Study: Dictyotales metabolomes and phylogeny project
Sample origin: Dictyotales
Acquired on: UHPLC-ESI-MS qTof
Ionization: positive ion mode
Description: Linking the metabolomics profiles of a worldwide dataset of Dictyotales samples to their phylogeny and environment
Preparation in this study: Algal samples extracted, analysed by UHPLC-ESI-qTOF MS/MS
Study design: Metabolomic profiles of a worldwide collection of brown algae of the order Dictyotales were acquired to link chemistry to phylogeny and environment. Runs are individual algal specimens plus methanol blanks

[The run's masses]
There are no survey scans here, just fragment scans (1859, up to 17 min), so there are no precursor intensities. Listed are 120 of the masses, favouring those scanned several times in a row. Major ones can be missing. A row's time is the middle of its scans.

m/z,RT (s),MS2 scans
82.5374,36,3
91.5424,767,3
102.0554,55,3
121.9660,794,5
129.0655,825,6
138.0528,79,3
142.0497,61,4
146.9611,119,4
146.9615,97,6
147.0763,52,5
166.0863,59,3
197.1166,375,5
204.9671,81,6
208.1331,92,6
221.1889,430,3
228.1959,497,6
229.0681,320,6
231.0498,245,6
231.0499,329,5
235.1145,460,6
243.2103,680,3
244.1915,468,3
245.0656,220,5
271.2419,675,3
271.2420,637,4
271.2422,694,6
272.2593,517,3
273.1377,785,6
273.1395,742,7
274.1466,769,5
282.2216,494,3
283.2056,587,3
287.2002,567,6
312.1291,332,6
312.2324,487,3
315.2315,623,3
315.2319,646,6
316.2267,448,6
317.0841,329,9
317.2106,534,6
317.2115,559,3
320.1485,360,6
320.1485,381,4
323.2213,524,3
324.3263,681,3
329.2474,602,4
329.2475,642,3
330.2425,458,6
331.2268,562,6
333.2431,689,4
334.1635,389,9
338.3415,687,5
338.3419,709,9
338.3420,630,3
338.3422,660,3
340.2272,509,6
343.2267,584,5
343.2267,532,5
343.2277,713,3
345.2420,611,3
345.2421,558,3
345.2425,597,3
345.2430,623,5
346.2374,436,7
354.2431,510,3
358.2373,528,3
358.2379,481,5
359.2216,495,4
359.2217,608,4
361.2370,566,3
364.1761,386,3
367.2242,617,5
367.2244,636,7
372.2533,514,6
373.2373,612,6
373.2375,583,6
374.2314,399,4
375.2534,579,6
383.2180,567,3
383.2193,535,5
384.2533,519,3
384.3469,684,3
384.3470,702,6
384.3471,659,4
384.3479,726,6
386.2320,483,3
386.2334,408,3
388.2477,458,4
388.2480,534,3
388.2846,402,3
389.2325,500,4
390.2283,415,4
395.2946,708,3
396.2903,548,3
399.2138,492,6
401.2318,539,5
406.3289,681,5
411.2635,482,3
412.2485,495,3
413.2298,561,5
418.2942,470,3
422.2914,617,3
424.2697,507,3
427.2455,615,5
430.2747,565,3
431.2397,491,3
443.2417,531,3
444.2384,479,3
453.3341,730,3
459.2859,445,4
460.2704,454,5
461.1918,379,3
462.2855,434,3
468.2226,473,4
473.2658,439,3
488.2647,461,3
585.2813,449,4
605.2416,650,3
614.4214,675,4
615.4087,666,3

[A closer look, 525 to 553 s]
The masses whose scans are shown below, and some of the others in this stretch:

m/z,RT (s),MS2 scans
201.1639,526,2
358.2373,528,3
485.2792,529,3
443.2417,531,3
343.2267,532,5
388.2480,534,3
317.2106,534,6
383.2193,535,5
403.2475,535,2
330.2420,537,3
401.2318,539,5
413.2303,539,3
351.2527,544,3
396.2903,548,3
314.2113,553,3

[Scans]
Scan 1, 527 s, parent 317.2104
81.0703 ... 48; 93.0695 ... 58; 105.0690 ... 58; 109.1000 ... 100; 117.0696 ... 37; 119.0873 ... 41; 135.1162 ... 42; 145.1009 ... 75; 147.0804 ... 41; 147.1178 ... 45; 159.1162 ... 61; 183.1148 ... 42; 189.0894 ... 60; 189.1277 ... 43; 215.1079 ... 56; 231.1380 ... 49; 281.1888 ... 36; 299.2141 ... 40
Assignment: The ion is C20H29O3+.
Peaks: 81.0703: C6H9+; 93.0695: C7H9+; 105.0690: C8H9+; 117.0696: C9H9+; 135.1162: C10H15+; 145.1009: C11H13+; 147.0804: C10H11O+; 147.1178: C11H15+; 159.1162: C12H15+; 189.1277: C13H17O+; 215.1079: C14H15O2+; 231.1380: C15H19O2+; 281.1888: C20H25O+

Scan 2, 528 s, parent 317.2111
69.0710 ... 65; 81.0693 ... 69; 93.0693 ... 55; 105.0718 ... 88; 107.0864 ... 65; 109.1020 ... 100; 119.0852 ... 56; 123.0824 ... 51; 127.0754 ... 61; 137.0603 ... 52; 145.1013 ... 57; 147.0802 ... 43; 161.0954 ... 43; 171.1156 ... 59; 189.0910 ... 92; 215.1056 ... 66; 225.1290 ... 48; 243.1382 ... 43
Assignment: The ion is C20H29O3+.
Peaks: 81.0693: C6H9+; 93.0693: C7H9+; 107.0864: C8H11+; 109.1020: C8H13+; 119.0852: C9H11+; 127.0754: C7H11O2+; 137.0603: C8H9O2+; 145.1013: C11H13+; 147.0802: C10H11O+; 161.0954: C11H13O+; 189.0910: C12H13O2+; 215.1056: C14H15O2+; 243.1382: C16H19O2+

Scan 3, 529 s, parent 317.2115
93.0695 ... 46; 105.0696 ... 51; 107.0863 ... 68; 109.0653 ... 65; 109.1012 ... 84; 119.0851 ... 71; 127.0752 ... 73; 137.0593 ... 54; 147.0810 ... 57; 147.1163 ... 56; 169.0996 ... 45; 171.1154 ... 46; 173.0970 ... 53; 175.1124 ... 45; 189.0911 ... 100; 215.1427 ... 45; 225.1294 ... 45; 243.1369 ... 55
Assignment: Ion C20H29O3+, likely [M+H]+ of C20H28O3; structure open.
Peaks: 93.0695: C7H9+; 105.0696: C8H9+; 107.0863: C8H11+; 109.0653: C7H9O+; 109.1012: C8H13+; 119.0851: C9H11+; 127.0752: C7H11O2+; 137.0593: C8H9O2+; 147.0810: C10H11O+; 147.1163: C11H15+; 173.0970: C12H13O+; 175.1124: C12H15O+; 189.0911: C12H13O2+; 215.1427: C15H19O+; 243.1369: C16H19O2+

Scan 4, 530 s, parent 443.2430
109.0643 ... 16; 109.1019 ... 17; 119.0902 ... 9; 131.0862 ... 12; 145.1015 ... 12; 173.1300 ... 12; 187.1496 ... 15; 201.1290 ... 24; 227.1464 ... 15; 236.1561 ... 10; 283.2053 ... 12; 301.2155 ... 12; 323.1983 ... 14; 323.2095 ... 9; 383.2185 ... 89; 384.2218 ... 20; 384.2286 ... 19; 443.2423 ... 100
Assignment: Ion formula probably C26H35O6+.

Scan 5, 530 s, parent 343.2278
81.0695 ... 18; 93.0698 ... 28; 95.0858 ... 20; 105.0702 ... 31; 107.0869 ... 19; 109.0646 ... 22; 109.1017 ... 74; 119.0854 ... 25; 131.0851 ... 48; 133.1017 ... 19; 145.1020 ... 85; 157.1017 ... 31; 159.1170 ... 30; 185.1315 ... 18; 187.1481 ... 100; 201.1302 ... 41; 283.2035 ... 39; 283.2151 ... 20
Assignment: The ion is C22H31O3+. Likely class: Prenol lipids.
Peaks: 81.0695: C6H9+; 93.0698: C7H9+; 95.0858: C7H11+; 105.0702: C8H9+; 109.0646: C7H9O+; 109.1017: C8H13+; 119.0854: C9H11+; 131.0851: C10H11+; 133.1017: C10H13+; 145.1020: C11H13+; 157.1017: C12H13+; 159.1170: C12H15+; 185.1315: C14H17+; 187.1481: C14H19+

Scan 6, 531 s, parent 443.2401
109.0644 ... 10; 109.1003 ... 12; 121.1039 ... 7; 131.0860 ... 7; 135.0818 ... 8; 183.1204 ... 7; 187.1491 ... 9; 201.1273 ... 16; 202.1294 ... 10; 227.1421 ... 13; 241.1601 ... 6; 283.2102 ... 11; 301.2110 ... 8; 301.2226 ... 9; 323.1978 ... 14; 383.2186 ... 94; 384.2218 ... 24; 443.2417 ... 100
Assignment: The ion is C24H36NaO6+. This scan alone may not settle the call.
Peaks: 109.0644: C7H9O+; 109.1003: C8H13+; 131.0860: C10H11+; 187.1491: C14H19+; 201.1273: C14H17O+; 227.1421: C16H19O+; 323.1978: C20H28NaO2+; 383.2186: C22H32NaO4+; 443.2417: precursor

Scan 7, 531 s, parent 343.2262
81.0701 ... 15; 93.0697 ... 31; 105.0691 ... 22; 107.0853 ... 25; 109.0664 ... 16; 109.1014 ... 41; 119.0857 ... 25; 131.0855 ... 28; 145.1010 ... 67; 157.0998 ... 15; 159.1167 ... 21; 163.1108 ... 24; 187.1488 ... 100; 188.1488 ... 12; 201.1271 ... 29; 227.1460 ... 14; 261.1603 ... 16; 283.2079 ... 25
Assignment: The ion is C22H31O3+. Likely class: Prenol lipids.
Peaks: 81.0701: C6H9+; 93.0697: C7H9+; 105.0691: C8H9+; 107.0853: C8H11+; 109.1014: C8H13+; 119.0857: C9H11+; 131.0855: C10H11+; 145.1010: C11H13+; 159.1167: C12H15+; 163.1108: C11H15O+; 187.1488: C14H19+; 201.1271: C14H17O+

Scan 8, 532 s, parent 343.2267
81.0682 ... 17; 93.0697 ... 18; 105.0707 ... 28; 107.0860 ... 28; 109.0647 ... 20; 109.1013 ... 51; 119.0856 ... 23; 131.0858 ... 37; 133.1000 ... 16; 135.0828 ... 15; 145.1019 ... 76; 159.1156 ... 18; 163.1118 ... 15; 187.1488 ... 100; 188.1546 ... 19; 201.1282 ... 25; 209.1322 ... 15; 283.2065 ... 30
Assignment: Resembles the [M+H-H2O]+ spectrum of FA 20:5;O (m/z 301.2162); the precursor differs by +C2H2O. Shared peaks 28, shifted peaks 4. That gives C22H31O3+. The formula is firmer than the structure.
Peaks: 93.0697: C7H9+; 105.0707: C8H9+; 107.0860: C8H11+; 109.0647: C7H9O+; 109.1013: C8H13+; 119.0856: C9H11+; 131.0858: C10H11+; 145.1019: C11H13+; 163.1118: C11H15O+; 187.1488: C14H19+; 201.1282: C14H17O+; 209.1322: C16H17+; 283.2065: C20H27O+

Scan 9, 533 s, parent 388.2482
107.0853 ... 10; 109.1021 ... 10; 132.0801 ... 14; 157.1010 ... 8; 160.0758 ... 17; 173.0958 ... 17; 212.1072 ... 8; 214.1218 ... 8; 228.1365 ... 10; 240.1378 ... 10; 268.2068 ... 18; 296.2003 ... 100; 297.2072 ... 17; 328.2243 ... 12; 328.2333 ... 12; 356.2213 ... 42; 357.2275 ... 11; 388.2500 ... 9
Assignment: Ion C23H34NO4+, likely [M+H]+ of C23H33NO4; structure open.
Peaks: 107.0853: C8H11+; 109.1021: C8H13+; 132.0801: C9H10N+; 157.1010: C12H13+; 160.0758: C10H10NO+; 173.0958: C12H13O+; 212.1072: C14H14NO+; 214.1218: C14H16NO+; 240.1378: C16H18NO+; 268.2068: C19H26N+; 296.2003: C20H26NO+; 297.2072: C17H29O4+; 356.2213: C22H30NO3+; 388.2500: precursor

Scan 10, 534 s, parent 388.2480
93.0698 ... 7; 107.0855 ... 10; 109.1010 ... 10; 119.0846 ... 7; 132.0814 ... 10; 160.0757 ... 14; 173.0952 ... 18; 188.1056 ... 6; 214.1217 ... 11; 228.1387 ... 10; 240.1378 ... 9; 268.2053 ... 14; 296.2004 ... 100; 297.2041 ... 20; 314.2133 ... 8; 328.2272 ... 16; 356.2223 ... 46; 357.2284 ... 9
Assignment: Ion C23H34NO4+, likely [M+H]+ of C23H33NO4; structure open.
Peaks: 93.0698: C7H9+; 107.0855: C8H11+; 109.1010: C8H13+; 119.0846: C9H11+; 132.0814: C9H10N+; 160.0757: C10H10NO+; 173.0952: C12H13O+; 214.1217: C14H16NO+; 228.1387: C15H18NO+; 240.1378: C16H18NO+; 268.2053: C19H26N+; 296.2004: C20H26NO+; 328.2272: C21H30NO2+; 356.2223: C22H30NO3+

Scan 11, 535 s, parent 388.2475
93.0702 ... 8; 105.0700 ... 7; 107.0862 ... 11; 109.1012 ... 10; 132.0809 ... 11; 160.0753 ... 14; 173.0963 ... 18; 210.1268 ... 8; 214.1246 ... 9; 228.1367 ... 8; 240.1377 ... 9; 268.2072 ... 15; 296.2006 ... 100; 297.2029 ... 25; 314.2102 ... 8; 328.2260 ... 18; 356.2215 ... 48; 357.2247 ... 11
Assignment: Ion C23H34NO4+, likely [M+H]+ of C23H33NO4; structure open.
Peaks: 93.0702: C7H9+; 105.0700: C8H9+; 107.0862: C8H11+; 109.1012: C8H13+; 132.0809: C9H10N+; 160.0753: C10H10NO+; 173.0963: C12H13O+; 210.1268: C15H16N+; 240.1377: C16H18NO+; 268.2072: C19H26N+; 296.2006: C20H26NO+; 314.2102: C20H28NO2+; 328.2260: C21H30NO2+; 356.2215: C22H30NO3+

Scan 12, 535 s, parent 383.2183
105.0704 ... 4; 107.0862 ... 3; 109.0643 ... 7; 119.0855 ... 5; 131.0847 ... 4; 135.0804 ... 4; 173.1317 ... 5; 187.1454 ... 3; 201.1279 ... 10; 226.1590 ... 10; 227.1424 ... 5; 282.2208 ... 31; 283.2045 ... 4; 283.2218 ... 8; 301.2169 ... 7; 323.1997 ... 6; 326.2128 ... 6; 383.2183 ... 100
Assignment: Ion C22H32NaO4+, likely [M+Na]+ of C22H32O4; structure open.
Peaks: 105.0704: C8H9+; 107.0862: C8H11+; 109.0643: C7H9O+; 119.0855: C9H11+; 131.0847: C10H11+; 135.0804: C9H11O+; 173.1317: C13H17+; 201.1279: C14H17O+; 227.1424: C16H19O+; 301.2169: C20H29O2+; 383.2183: precursor

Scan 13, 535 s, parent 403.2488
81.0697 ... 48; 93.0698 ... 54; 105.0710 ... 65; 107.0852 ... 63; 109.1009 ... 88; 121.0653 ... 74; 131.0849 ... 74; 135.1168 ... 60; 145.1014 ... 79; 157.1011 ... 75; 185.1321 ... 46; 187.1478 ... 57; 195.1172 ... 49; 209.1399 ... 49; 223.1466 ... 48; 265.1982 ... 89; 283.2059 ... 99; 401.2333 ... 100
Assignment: Ion C24H35O5+, likely [M+H]+ of C24H34O5; structure open.
Peaks: 81.0697: C6H9+; 93.0698: C7H9+; 107.0852: C8H11+; 109.1009: C8H13+; 121.0653: C8H9O+; 131.0849: C10H11+; 135.1168: C10H15+; 145.1014: C11H13+; 157.1011: C12H13+; 185.1321: C14H17+; 187.1478: C14H19+; 195.1172: C15H15+; 283.2059: C20H27O+

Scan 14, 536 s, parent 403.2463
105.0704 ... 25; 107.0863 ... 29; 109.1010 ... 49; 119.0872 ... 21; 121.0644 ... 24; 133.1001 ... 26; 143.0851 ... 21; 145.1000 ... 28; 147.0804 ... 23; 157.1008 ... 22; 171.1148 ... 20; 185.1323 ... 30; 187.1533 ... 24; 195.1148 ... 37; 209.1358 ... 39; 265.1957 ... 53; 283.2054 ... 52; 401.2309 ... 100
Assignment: Ion C24H35O5+, likely [M+H]+ of C24H34O5; structure open.
Peaks: 105.0704: C8H9+; 107.0863: C8H11+; 109.1010: C8H13+; 121.0644: C8H9O+; 143.0851: C11H11+; 147.0804: C10H11O+; 157.1008: C12H13+; 185.1323: C14H17+; 265.1957: C20H25+; 283.2054: C20H27O+

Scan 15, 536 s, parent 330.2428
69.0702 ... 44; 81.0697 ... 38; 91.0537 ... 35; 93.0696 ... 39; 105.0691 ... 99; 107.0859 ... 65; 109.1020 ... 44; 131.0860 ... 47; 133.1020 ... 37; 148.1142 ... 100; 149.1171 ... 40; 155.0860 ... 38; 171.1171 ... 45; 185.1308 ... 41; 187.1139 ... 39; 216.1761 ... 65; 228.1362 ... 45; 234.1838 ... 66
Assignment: Ion formula probably C21H32NO2+. This scan alone may not settle the call.

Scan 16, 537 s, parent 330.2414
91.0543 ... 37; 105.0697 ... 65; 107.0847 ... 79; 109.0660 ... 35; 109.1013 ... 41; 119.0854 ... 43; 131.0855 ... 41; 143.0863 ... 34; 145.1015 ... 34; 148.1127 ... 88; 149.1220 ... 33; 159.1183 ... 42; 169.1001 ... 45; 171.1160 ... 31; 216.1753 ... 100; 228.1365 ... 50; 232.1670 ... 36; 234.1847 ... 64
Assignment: Ion formula probably C21H32NO2+.
Peaks: 91.0543: C7H7+; 105.0697: C8H9+; 107.0847: C8H11+; 109.1013: C8H13+; 119.0854: C9H11+; 131.0855: C10H11+; 143.0863: C11H11+; 145.1015: C11H13+; 148.1127: C10H14N+; 171.1160: C13H15+; 216.1753: C15H22N+; 234.1847: C15H24NO+

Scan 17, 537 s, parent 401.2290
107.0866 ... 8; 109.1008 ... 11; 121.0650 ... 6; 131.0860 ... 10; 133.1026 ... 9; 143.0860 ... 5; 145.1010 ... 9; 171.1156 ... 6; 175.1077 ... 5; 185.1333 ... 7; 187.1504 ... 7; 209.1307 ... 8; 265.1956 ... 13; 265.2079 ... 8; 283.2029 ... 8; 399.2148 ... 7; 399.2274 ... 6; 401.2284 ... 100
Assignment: Ion formula probably C22H34NaO5+.
Peaks: 109.1008: C8H13+; 121.0650: C8H9O+; 131.0860: C10H11+; 143.0860: C11H11+; 145.1010: C11H13+; 185.1333: C14H17+; 265.1956: C20H25+; 283.2029: C18H28NaO+; 401.2284: precursor

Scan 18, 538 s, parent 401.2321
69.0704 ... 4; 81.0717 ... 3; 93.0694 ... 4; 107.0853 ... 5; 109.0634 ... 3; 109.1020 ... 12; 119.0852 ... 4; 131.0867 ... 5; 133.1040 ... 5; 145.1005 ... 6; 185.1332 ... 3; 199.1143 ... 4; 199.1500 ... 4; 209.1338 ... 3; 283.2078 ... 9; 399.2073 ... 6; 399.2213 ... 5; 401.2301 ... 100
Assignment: Fragments with one fitting formula: 145.1005 C11H13+, 119.0852 C9H11+, 109.1020 C8H13+, 107.0853 C8H11+, 93.0694 C7H9+, 69.0704 C5H9+.

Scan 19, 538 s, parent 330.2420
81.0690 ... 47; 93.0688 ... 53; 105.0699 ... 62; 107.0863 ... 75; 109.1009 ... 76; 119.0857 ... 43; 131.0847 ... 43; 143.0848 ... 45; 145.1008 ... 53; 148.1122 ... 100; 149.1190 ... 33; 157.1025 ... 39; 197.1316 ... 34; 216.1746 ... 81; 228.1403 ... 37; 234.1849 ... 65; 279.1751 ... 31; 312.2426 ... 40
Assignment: Ion formula probably C21H32NO2+. This scan alone may not settle the call.
Peaks: 81.0690: C6H9+; 105.0699: C8H9+; 107.0863: C8H11+; 109.1009: C8H13+; 119.0857: C9H11+; 131.0847: C10H11+; 143.0848: C11H11+; 145.1008: C11H13+; 148.1122: C10H14N+; 149.1190: C10H15N+•; 197.1316: C15H17+; 216.1746: C15H22N+; 234.1849: C15H24NO+

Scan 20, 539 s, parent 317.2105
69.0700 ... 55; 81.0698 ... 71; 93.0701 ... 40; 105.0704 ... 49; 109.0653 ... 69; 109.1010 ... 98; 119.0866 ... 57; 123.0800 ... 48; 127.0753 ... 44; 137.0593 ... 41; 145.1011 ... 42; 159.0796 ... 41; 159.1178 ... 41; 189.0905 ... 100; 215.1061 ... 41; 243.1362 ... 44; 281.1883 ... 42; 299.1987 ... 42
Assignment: Ion C20H29O3+, likely [M+H]+ of C20H28O3; structure open.
Peaks: 69.0700: C5H9+; 81.0698: C6H9+; 93.0701: C7H9+; 105.0704: C8H9+; 109.0653: C7H9O+; 109.1010: C8H13+; 123.0800: C8H11O+; 127.0753: C7H11O2+; 137.0593: C8H9O2+; 145.1011: C11H13+; 159.0796: C11H11O+; 159.1178: C12H15+; 189.0905: C12H13O2+; 215.1061: C14H15O2+; 281.1883: C20H25O+

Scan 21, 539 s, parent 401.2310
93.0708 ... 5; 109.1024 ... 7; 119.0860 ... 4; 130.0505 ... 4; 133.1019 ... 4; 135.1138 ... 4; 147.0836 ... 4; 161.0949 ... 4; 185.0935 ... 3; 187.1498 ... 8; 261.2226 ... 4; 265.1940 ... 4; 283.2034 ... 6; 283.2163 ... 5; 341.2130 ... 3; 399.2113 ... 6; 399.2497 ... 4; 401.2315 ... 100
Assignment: Ion formula probably C24H33O5+.

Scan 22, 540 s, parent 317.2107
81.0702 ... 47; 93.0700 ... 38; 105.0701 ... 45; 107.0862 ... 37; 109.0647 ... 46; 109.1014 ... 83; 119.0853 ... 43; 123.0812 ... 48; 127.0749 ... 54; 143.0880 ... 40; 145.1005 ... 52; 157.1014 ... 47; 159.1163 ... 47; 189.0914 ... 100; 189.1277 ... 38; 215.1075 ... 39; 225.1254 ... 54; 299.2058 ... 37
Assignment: Ion C20H29O3+, likely [M+H]+ of C20H28O3; structure open.
Peaks: 81.0702: C6H9+; 93.0700: C7H9+; 105.0701: C8H9+; 107.0862: C8H11+; 109.0647: C7H9O+; 109.1014: C8H13+; 119.0853: C9H11+; 123.0812: C8H11O+; 127.0749: C7H11O2+; 145.1005: C11H13+; 157.1014: C12H13+; 159.1163: C12H15+; 189.0914: C12H13O2+; 189.1277: C13H17O+; 215.1075: C14H15O2+

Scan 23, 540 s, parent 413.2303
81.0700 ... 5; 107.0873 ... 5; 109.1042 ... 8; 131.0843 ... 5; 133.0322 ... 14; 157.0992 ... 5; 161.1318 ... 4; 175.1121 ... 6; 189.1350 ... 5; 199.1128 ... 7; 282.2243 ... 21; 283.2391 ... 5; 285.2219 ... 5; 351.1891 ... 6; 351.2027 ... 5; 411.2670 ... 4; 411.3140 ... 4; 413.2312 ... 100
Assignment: Ion formula probably C23H34NaO5+. This ion alone may not settle the call.

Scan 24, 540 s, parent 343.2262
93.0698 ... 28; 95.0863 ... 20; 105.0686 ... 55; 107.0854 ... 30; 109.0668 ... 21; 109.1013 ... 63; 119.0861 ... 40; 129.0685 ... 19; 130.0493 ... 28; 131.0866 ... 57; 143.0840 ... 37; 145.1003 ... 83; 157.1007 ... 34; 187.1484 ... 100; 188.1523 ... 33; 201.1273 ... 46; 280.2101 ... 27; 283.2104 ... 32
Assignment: Appears at about the same time as scan 12, and the two masses fit one molecule, C22H32O4, as [M+Na]+ there and [M+H-H2O]+ here. That would make the ion C22H31O3+.

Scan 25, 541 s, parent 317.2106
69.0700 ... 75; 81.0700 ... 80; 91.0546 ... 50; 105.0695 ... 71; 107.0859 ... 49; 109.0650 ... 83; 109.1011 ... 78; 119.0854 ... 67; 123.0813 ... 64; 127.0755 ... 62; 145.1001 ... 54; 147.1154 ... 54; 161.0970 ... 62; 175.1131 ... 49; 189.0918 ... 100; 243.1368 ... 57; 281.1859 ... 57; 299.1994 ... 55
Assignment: The ion is C20H29O3+.
Peaks: 69.0700: C5H9+; 81.0700: C6H9+; 91.0546: C7H7+; 105.0695: C8H9+; 107.0859: C8H11+; 109.0650: C7H9O+; 109.1011: C8H13+; 119.0854: C9H11+; 123.0813: C8H11O+; 127.0755: C7H11O2+; 161.0970: C11H13O+; 189.0918: C12H13O2+; 243.1368: C16H19O2+; 299.1994: C20H27O2+

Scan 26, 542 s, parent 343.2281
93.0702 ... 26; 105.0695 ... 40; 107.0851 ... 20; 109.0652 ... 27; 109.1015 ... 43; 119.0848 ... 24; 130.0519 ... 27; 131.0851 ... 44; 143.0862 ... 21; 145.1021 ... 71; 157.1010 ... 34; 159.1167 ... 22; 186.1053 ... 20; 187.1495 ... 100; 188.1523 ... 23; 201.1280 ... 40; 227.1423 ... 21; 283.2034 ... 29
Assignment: Comes out with scan 12, and the two masses fit one molecule, C22H32O4, as [M+Na]+ there and [M+H-H2O]+ here. The ion is then C22H31O3+.
Peaks: 93.0702: C7H9+; 105.0695: C8H9+; 107.0851: C8H11+; 109.0652: C7H9O+; 109.1015: C8H13+; 119.0848: C9H11+; 131.0851: C10H11+; 143.0862: C11H11+; 145.1021: C11H13+; 157.1010: C12H13+; 159.1167: C12H15+; 201.1280: C14H17O+; 227.1423: C16H19O+

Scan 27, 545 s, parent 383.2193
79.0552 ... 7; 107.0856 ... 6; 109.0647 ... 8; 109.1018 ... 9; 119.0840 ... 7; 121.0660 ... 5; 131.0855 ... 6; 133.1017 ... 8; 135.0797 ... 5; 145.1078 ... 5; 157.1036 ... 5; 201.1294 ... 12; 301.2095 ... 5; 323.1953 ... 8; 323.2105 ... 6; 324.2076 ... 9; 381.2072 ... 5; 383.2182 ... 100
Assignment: Ion formula probably C22H32NaO4+.

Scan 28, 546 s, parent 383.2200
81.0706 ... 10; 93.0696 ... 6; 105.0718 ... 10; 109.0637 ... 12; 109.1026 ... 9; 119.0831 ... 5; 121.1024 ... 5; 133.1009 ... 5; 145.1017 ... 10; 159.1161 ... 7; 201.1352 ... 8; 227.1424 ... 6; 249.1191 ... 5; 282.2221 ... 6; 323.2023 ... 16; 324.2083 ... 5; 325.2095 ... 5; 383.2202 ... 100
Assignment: Ion formula probably C24H31O4+.

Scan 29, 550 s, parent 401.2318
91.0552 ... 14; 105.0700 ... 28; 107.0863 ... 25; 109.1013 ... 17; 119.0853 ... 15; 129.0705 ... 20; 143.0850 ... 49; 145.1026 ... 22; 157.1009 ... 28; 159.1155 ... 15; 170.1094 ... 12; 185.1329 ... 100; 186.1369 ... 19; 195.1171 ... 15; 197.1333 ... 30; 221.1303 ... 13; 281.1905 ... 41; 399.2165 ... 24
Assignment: Ion formula probably C24H33O5+.
Peaks: 91.0552: C7H7+; 105.0700: C8H9+; 107.0863: C8H11+; 109.1013: C8H13+; 119.0853: C9H11+; 129.0705: C10H9+; 143.0850: C11H11+; 157.1009: C12H13+; 170.1094: C13H14+•; 185.1329: C14H17+; 195.1171: C15H15+; 197.1333: C15H17+; 281.1905: C20H25O+

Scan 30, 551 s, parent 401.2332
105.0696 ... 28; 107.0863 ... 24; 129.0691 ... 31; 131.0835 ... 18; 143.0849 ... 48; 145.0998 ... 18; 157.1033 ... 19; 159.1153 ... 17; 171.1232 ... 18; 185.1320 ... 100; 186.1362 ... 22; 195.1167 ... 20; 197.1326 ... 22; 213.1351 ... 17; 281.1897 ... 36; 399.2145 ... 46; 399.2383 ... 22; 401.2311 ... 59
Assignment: Fragments with one fitting formula: 171.1232 C7H15N4O+, 143.0849 C11H11+, 129.0691 C10H9+, 107.0863 C8H11+, 105.0696 C8H9+.

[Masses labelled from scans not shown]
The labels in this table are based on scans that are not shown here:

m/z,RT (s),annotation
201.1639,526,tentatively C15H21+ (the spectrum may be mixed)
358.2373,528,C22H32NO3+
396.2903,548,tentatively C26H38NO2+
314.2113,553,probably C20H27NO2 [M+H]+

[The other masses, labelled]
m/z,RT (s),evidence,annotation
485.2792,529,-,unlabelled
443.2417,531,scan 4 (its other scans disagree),tentatively C26H35O6+
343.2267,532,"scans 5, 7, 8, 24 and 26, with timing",probably [M+H-H2O]+ of the molecule that gives 383.2193 (C22H32O4)
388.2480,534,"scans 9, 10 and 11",probably C23H33NO4 [M+H]+
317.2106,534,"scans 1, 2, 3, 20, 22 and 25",probably C20H28O3 [M+H]+
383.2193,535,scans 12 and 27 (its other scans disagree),probably C22H32O4 [M+Na]+
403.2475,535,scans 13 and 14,probably C24H34O5 [M+H]+
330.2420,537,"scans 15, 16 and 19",tentatively C21H32NO2+
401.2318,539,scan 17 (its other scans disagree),tentatively C22H34NaO5+
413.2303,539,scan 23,tentatively C23H34NaO5+
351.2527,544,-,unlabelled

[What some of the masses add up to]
- At 535 s, 2 masses probably come from one molecule, C22H32O4: 383.2193 [M+Na]+ and 343.2267 [M+H-H2O]+.